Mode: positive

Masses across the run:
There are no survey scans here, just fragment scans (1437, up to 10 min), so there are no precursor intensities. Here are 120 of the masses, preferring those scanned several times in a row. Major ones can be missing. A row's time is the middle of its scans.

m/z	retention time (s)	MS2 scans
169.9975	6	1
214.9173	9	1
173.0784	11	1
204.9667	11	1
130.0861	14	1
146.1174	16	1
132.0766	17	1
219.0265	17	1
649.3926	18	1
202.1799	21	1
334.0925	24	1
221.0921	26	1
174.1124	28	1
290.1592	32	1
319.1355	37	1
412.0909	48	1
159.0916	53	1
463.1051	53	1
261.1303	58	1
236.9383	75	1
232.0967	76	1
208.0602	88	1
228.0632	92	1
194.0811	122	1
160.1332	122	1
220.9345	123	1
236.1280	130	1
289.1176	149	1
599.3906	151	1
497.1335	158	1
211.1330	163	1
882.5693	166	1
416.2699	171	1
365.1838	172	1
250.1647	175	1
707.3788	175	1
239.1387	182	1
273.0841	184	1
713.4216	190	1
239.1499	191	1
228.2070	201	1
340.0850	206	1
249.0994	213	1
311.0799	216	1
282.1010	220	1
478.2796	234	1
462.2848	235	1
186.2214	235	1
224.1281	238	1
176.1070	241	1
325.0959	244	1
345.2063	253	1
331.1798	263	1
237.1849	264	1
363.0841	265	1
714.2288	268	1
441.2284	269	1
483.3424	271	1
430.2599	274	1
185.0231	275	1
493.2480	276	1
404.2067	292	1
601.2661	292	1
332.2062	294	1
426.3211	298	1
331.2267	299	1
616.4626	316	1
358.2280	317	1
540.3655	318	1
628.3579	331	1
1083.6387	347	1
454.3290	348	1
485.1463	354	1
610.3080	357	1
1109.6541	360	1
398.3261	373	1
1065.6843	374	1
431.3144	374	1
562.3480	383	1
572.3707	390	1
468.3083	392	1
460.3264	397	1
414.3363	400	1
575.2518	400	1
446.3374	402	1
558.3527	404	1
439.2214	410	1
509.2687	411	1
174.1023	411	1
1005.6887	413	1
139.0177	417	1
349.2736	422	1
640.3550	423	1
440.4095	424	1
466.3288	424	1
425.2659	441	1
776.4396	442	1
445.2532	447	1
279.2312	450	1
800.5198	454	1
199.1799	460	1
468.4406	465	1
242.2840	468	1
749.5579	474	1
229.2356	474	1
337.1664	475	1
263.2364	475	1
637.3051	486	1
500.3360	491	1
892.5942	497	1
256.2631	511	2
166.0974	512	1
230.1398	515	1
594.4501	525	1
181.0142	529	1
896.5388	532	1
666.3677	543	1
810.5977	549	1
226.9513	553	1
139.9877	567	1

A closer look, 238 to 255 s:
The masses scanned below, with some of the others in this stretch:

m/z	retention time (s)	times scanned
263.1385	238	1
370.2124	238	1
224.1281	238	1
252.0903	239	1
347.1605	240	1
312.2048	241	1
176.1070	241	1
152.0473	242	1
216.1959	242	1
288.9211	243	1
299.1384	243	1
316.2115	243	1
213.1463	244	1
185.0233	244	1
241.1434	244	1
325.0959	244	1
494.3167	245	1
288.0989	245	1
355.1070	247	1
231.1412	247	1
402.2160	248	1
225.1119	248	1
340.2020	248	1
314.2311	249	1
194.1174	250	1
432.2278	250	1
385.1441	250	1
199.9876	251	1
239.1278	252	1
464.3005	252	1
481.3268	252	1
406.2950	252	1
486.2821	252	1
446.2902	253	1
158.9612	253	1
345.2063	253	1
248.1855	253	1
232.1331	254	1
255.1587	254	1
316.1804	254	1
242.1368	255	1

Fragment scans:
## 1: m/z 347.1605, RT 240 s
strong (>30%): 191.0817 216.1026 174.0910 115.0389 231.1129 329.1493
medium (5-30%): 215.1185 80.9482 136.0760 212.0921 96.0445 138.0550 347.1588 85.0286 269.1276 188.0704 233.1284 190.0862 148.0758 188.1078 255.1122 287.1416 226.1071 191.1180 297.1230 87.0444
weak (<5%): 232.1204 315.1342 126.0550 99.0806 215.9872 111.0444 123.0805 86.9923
Ion formula probably C18H23N2O5+.
Peak formulas, by exact mass: 85.0286 C4H5O2+ | 87.0444 C4H7O2+ | 96.0445 C5H6NO+ | 99.0806 C6H11O+ | 111.0444 C6H7O2+ | 115.0389 C5H7O3+ | 126.0550 C6H8NO2+ | 136.0760 C8H10NO+ | 138.0550 C7H8NO2+ | 148.0758 C9H10NO+ (C9H13NO4 lost) | 174.0910 C11H12NO+ (C7H11NO4 lost) | 188.0704 C11H10NO2+ (C7H13NO3 lost) | 188.1078 C12H14NO+ (C6H9NO4 lost) | 190.0862 C11H12NO2+ (C7H11NO3 lost) | 191.0817 C10H11N2O2+ (C8H12O3 lost) | 191.1180 C11H15N2O+ (C7H8O4 lost) | 212.0921 C10H14NO4+ (C8H9NO lost) | 215.1185 C13H15N2O+ (C5H8O4 lost) | 216.1026 C13H14NO2+ (C5H9NO3 lost) | 226.1071 C11H16NO4+ (C7H7NO lost) | 231.1129 C13H15N2O2+ (C5H8O3 lost) | 233.1284 C13H17N2O2+ (C5H6O3 lost) | 255.1122 C15H15N2O2+ (C3H8O3 lost) | 269.1276 C16H17N2O2+ (C2H6O3 lost) | 297.1230 C17H17N2O3+ | 315.1342 C17H19N2O4+ (CH4O lost) | 329.1493 C18H21N2O4+ (H2O lost) | 347.1588 C18H23N2O5+ precursor

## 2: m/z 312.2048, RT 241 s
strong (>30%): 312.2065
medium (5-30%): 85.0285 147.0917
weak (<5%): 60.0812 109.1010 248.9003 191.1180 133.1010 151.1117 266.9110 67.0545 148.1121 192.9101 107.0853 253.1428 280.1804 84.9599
By mass alone: 151.1117 C10H15O+, 147.0917 C9H11N2+, 133.1010 C10H13+, 109.1010 C8H13+, 85.0285 C4H5O2+, 60.0812 C3H10N+. Commonly read as 85.0285 (the acylcarnitine marker), though other structures fit. No formula scored well. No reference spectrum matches.

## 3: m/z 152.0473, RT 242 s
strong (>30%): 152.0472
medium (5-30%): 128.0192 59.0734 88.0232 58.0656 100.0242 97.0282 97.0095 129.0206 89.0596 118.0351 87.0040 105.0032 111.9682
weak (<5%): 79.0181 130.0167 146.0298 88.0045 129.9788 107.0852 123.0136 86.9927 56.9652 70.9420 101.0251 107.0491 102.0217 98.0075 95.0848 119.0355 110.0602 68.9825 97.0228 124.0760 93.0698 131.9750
By mass alone: 107.0491 C7H7O+, 97.0282 C5H5O2+, 89.0596 C4H9O2+, 79.0181 C5H3O+, 58.0656 C3H8N+. Commonly read as 89.0596 (polyethylene glycol unit), though other structures fit. No formula scored well. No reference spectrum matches.

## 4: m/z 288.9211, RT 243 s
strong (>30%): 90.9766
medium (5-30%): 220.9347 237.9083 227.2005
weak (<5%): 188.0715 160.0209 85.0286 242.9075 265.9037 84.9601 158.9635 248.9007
Likely inorganic or metal-containing ion.

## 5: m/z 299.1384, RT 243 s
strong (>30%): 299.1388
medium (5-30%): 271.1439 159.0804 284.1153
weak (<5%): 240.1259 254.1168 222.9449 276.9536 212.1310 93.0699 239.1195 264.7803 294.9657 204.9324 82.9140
Ion formula probably C17H19N2O3+.
Peak formulas, by exact mass: 93.0699 C7H9+ | 159.0804 C11H11O+ (C6H8N2O2 lost) | 212.1310 C14H16N2+• | 240.1259 C15H16N2O+• | 254.1168 C16H16NO2+ (CH3NO lost) | 271.1439 C16H19N2O2+ (CO lost) | 284.1153 C16H16N2O3+• | 299.1388 C17H19N2O3+ precursor

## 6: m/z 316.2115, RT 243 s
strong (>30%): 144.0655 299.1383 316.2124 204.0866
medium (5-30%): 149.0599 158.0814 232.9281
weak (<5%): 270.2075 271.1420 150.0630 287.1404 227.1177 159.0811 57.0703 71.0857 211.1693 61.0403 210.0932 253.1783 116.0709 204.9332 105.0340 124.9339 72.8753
Ion C16H30NO5+, likely [M+H]+ of C16H29NO5; structure open. A better scan would help confirm this.
Peak formulas, by exact mass: 144.0655 C6H10NO3+ (C10H20O2 lost) | 149.0599 C9H9O2+ | 158.0814 C7H12NO3+ (C9H18O2 lost) | 204.0866 C8H14NO5+ (C8H16 lost) | 316.2124 C16H30NO5+ precursor

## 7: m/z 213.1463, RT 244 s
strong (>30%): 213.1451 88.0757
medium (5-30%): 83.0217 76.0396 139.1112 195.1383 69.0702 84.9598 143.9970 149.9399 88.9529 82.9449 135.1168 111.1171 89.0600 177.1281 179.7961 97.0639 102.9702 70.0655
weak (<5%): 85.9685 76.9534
Ion formula C10H22NaO3+; adduct and structure open. This ion alone may not settle the call.

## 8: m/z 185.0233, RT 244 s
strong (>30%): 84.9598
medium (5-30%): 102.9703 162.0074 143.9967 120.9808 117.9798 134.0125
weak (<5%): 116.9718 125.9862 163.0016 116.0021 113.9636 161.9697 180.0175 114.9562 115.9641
Probably not a sample metabolite as such: calcium adduct ion, CaC5H9N2O3+.

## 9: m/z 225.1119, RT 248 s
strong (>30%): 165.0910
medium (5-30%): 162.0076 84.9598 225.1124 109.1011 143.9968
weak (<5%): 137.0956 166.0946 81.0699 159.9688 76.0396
Ion formula probably C12H17O4+. Possibly formed in the source.
Peak formulas, by exact mass: 109.1011 C8H13+ (C4H4O4 lost) | 137.0956 C9H13O+ (C3H4O3 lost) | 165.0910 C10H13O2+ (C2H4O2 lost) | 225.1124 C12H17O4+ precursor

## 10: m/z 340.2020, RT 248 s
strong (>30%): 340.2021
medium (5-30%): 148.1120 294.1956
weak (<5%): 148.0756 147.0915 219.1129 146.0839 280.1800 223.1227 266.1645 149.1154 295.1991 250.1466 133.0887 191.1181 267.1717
Ion C20H26N3O2+, likely [M+H]+ of C20H25N3O2; structure open.
Chance of each structure for C20H25N3O2 [M+H]+: CC(N=C(c1ccc(N(C)C)cc1)c1ccc(N(C)C)cc1)C(=O)O (in silico), p=0.20 | none of these, p=0.80
Peak formulas, by exact mass: 147.0915 C9H11N2+ (C11H15NO2 lost) | 148.0756 C9H10NO+ (C11H16N2O lost) | 148.1120 C10H14N+ (C10H12N2O2 lost) | 219.1129 C12H15N2O2+ (C8H11N lost) | 223.1227 C15H15N2+ (C5H11NO2 lost) | 266.1645 C17H20N3+ (C3H6O2 lost) | 280.1800 C18H22N3+ (C2H4O2 lost) | 294.1956 C19H24N3+ (CH2O2 lost) | 340.2021 C20H26N3O2+ precursor

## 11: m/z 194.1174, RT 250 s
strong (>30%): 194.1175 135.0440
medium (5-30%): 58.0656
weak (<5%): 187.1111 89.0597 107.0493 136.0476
[M]+ of C11H16NO2; best candidate, uncertain: (4-carboxyphenyl)methyl-trimethylazanium, C[N+](C)(C)Cc1ccc(C(=O)O)cc1.
Chance of each structure for C11H16NO2 [M]+: (4-carboxyphenyl)methyl-trimethylazanium, C[N+](C)(C)Cc1ccc(C(=O)O)cc1, p=0.57 | (3-carboxyphenyl)methyl-trimethylazanium, C[N+](C)(C)Cc1cccc(C(=O)O)c1, p=0.06 | none of these, p=0.37
Peak formulas, by exact mass: 58.0656 C3H8N+ (C8H8O2 lost) | 107.0493 C7H7O+ (C4H9NO lost) | 135.0440 C8H7O2+ (C3H9N lost) | 194.1175 C11H16NO2+ precursor

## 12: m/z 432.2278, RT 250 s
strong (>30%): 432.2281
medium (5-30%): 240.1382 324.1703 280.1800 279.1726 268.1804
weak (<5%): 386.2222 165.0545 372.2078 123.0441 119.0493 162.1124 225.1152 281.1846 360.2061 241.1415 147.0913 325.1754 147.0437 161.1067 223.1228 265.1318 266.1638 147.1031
Ion formula probably C26H30N3O3+.
Peak formulas, by exact mass: 119.0493 C8H7O+ | 123.0441 C7H7O2+ | 147.0437 C9H7O2+ | 147.0913 C9H11N2+ | 161.1067 C10H13N2+ | 162.1124 C7H16NO3+ | 165.0545 C9H9O3+ | 225.1152 C15H15NO+• | 240.1382 C16H18NO+ (C10H12N2O2 lost) | 268.1804 C17H22N3+ (C9H8O3 lost) | 279.1726 C18H21N3+• | 280.1800 C18H22N3+ (C8H8O3 lost) | 324.1703 C19H22N3O2+ (C7H8O lost) | 360.2061 C23H26N3O+ (C3H4O2 lost) | 372.2078 C24H26N3O+ (C2H4O2 lost) | 386.2222 C25H28N3O+ (CH2O2 lost) | 432.2281 C26H30N3O3+ precursor

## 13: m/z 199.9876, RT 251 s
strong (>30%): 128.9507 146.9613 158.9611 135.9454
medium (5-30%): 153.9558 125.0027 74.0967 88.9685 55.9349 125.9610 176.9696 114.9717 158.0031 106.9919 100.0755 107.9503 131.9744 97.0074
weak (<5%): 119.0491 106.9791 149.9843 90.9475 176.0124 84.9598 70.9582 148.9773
Likely inorganic or metal-containing ion.

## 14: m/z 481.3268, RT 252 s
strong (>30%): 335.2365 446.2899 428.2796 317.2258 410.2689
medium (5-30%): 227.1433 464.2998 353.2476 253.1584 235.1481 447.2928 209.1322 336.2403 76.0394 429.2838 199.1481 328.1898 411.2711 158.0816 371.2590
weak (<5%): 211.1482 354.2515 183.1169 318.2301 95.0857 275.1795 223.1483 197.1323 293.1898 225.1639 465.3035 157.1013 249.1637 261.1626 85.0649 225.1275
[M+NH4]+ of C26H41NO6; best candidate, uncertain: 7-oxo-glycodeoxycholate, CC(CCC(=O)NCC(=O)O)C1CCC2C3C(=O)CC4CC(O)CCC4(C)C3CC(O)C12C. Likely class: Steroids and steroid derivatives.
Chance of each structure for C26H41NO6 [M+NH4]+: 7-oxo-glycodeoxycholate, CC(CCC(=O)NCC(=O)O)C1CCC2C3C(=O)CC4CC(O)CCC4(C)C3CC(O)C12C, p=0.61 | none of these, p=0.39
Peak formulas, by exact mass: 76.0394 C2H6NO2+ | 95.0857 C7H11+ | 158.0816 C7H12NO3+ | 183.1169 C14H15+ | 199.1481 C15H19+ | 209.1322 C16H17+ | 211.1482 C16H19+ | 227.1433 C16H19O+ | 235.1481 C18H19+ | 253.1584 C18H21O+ | 317.2258 C24H29+ | 335.2365 C24H31O+ | 353.2476 C24H33O2+ | 371.2590 C24H35O3+ | 410.2689 C26H36NO3+ | 428.2796 C26H38NO4+ (2 H2O + NH3 lost) | 446.2899 C26H40NO5+ (H2O + NH3 lost) | 464.2998 C26H42NO6+ (NH3 lost)

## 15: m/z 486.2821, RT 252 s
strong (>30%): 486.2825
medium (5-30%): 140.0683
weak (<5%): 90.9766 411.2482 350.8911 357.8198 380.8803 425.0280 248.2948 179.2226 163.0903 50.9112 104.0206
Appears at about the same time as scan 14, and together they fit one molecule, C26H41NO6, as [M+NH4]+ there and [M+Na]+ here. The ion is then C26H41NNaO6+.

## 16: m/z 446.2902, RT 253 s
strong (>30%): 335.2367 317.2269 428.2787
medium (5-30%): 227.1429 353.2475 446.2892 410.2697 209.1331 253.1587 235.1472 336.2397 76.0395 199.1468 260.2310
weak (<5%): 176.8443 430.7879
Comes out with scan 14, and together they fit one molecule, C26H41NO6, as [M+NH4]+ there and [M+H-H2O]+ here. So this ion is probably C26H40NO5+.
Peak formulas, by exact mass: 76.0395 C2H6NO2+ | 209.1331 C16H17+ | 227.1429 C16H19O+ | 235.1472 C18H19+ | 253.1587 C18H21O+ (C8H19NO4 lost) | 317.2269 C24H29+ | 335.2367 C24H31O+ | 353.2475 C24H33O2+ (C2H7NO3 lost) | 410.2697 C26H36NO3+ (2 H2O lost) | 428.2787 C26H38NO4+ (H2O lost) | 446.2892 C26H40NO5+ precursor

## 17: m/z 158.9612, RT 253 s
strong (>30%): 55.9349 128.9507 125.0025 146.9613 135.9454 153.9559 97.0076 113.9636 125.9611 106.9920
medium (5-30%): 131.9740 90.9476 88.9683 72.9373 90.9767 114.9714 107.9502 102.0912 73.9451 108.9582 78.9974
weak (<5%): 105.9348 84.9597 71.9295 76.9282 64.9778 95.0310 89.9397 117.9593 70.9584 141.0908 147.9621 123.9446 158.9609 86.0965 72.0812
Likely inorganic or metal-containing ion.

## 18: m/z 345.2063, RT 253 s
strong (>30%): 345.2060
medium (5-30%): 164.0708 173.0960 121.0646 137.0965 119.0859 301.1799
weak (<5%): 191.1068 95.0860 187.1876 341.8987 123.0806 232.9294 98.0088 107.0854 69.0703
Ion formula probably C21H29O4+.
Chance of each structure: Hydrocortisone, CC12CCC(=O)C=C1CCC1C2C(O)CC2(C)C1CCC2(O)C(=O)CO as [M+H-H2O]+, p=0.23 | Formebolone, CC12C=C(C=O)C(=O)C=C1CCC1C2C(O)CC2(C)C1CCC2(C)O as [M+H]+, p=0.06 | CC(=O)C1CCC2(O)C3CCC4=CC(=O)CCC4(C)C3C(=O)CC12C as [M+H]+, p=0.05 | none of these, p=0.66
Peak formulas, by exact mass: 69.0703 C5H9+ | 95.0860 C7H11+ | 107.0854 C8H11+ | 119.0859 C9H11+ | 121.0646 C8H9O+ | 123.0806 C8H11O+ | 137.0965 C9H13O+ | 173.0960 C12H13O+ (C9H16O3 lost) | 191.1068 C12H15O2+ (C9H14O2 lost) | 301.1799 C19H25O3+ (C2H4O lost) | 345.2060 C21H29O4+ precursor

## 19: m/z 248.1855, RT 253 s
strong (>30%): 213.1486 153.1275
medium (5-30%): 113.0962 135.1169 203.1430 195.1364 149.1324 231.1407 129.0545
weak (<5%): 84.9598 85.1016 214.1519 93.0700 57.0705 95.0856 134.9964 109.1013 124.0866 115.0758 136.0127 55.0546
Ion C12H26NO4+, likely [M+NH4]+ of C12H22O4; structure open.
Peak formulas, by exact mass: 85.1016 C6H13+ (C6H13NO4 lost) | 93.0700 C7H9+ | 113.0962 C7H13O+ (C5H13NO3 lost) | 129.0545 C6H9O3+ | 135.1169 C10H15+ | 149.1324 C11H17+ | 153.1275 C10H17O+ | 213.1486 C12H21O3+ (H2O + NH3 lost)

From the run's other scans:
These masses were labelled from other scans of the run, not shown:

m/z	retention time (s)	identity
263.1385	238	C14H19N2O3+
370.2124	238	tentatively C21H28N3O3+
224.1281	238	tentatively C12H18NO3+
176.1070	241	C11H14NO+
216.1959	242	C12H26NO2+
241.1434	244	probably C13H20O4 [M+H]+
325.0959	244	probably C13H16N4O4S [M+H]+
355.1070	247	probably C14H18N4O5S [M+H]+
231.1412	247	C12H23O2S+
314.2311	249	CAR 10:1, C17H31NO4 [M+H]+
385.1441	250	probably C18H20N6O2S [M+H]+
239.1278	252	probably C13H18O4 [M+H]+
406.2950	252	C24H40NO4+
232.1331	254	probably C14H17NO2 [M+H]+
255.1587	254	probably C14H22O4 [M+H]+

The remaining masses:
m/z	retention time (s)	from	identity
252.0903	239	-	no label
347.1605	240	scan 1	tentatively C18H23N2O5+
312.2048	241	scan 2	no label
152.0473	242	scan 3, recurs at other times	no label (perhaps background, or a peak's tail)
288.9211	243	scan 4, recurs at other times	probably an inorganic or metal-containing ion (perhaps background, or a peak's tail)
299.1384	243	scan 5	tentatively C17H19N2O3+
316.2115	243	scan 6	probably C16H29NO5 [M+H]+
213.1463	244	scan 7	probably C10H22NaO3+
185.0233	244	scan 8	probably a calcium adduct ion
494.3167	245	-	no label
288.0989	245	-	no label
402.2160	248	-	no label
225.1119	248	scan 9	tentatively C12H17O4+
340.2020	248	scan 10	probably C20H25N3O2 [M+H]+
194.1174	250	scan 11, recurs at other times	tentatively (4-carboxyphenyl)methyl-trimethylazanium, C11H16NO2 [M]+, usually a lab contaminant (perhaps background, or a peak's tail)
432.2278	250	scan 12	tentatively C26H30N3O3+
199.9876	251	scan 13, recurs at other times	probably an inorganic or metal-containing ion (perhaps background, or a peak's tail)
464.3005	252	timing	probably [M+H]+ of the molecule that gives 481.3268 (tentatively 7-oxo-glycodeoxycholate)
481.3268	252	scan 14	tentatively 7-oxo-glycodeoxycholate, C26H41NO6 [M+NH4]+
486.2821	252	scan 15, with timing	probably [M+Na]+ of the molecule that gives 481.3268 (tentatively 7-oxo-glycodeoxycholate)
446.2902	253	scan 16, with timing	probably [M+H-H2O]+ of the molecule that gives 481.3268 (tentatively 7-oxo-glycodeoxycholate)
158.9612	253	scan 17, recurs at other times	probably an inorganic or metal-containing ion (perhaps background, or a peak's tail)
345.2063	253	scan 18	tentatively C21H29O4+
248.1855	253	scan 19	probably C12H22O4 [M+NH4]+
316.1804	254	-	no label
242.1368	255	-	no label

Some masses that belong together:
- At 252 s, 4 masses probably come from one molecule, tentatively 7-oxo-glycodeoxycholate (C26H41NO6): 481.3268 [M+NH4]+, 464.3005 [M+H]+, 486.2821 [M+Na]+ and 446.2902 [M+H-H2O]+.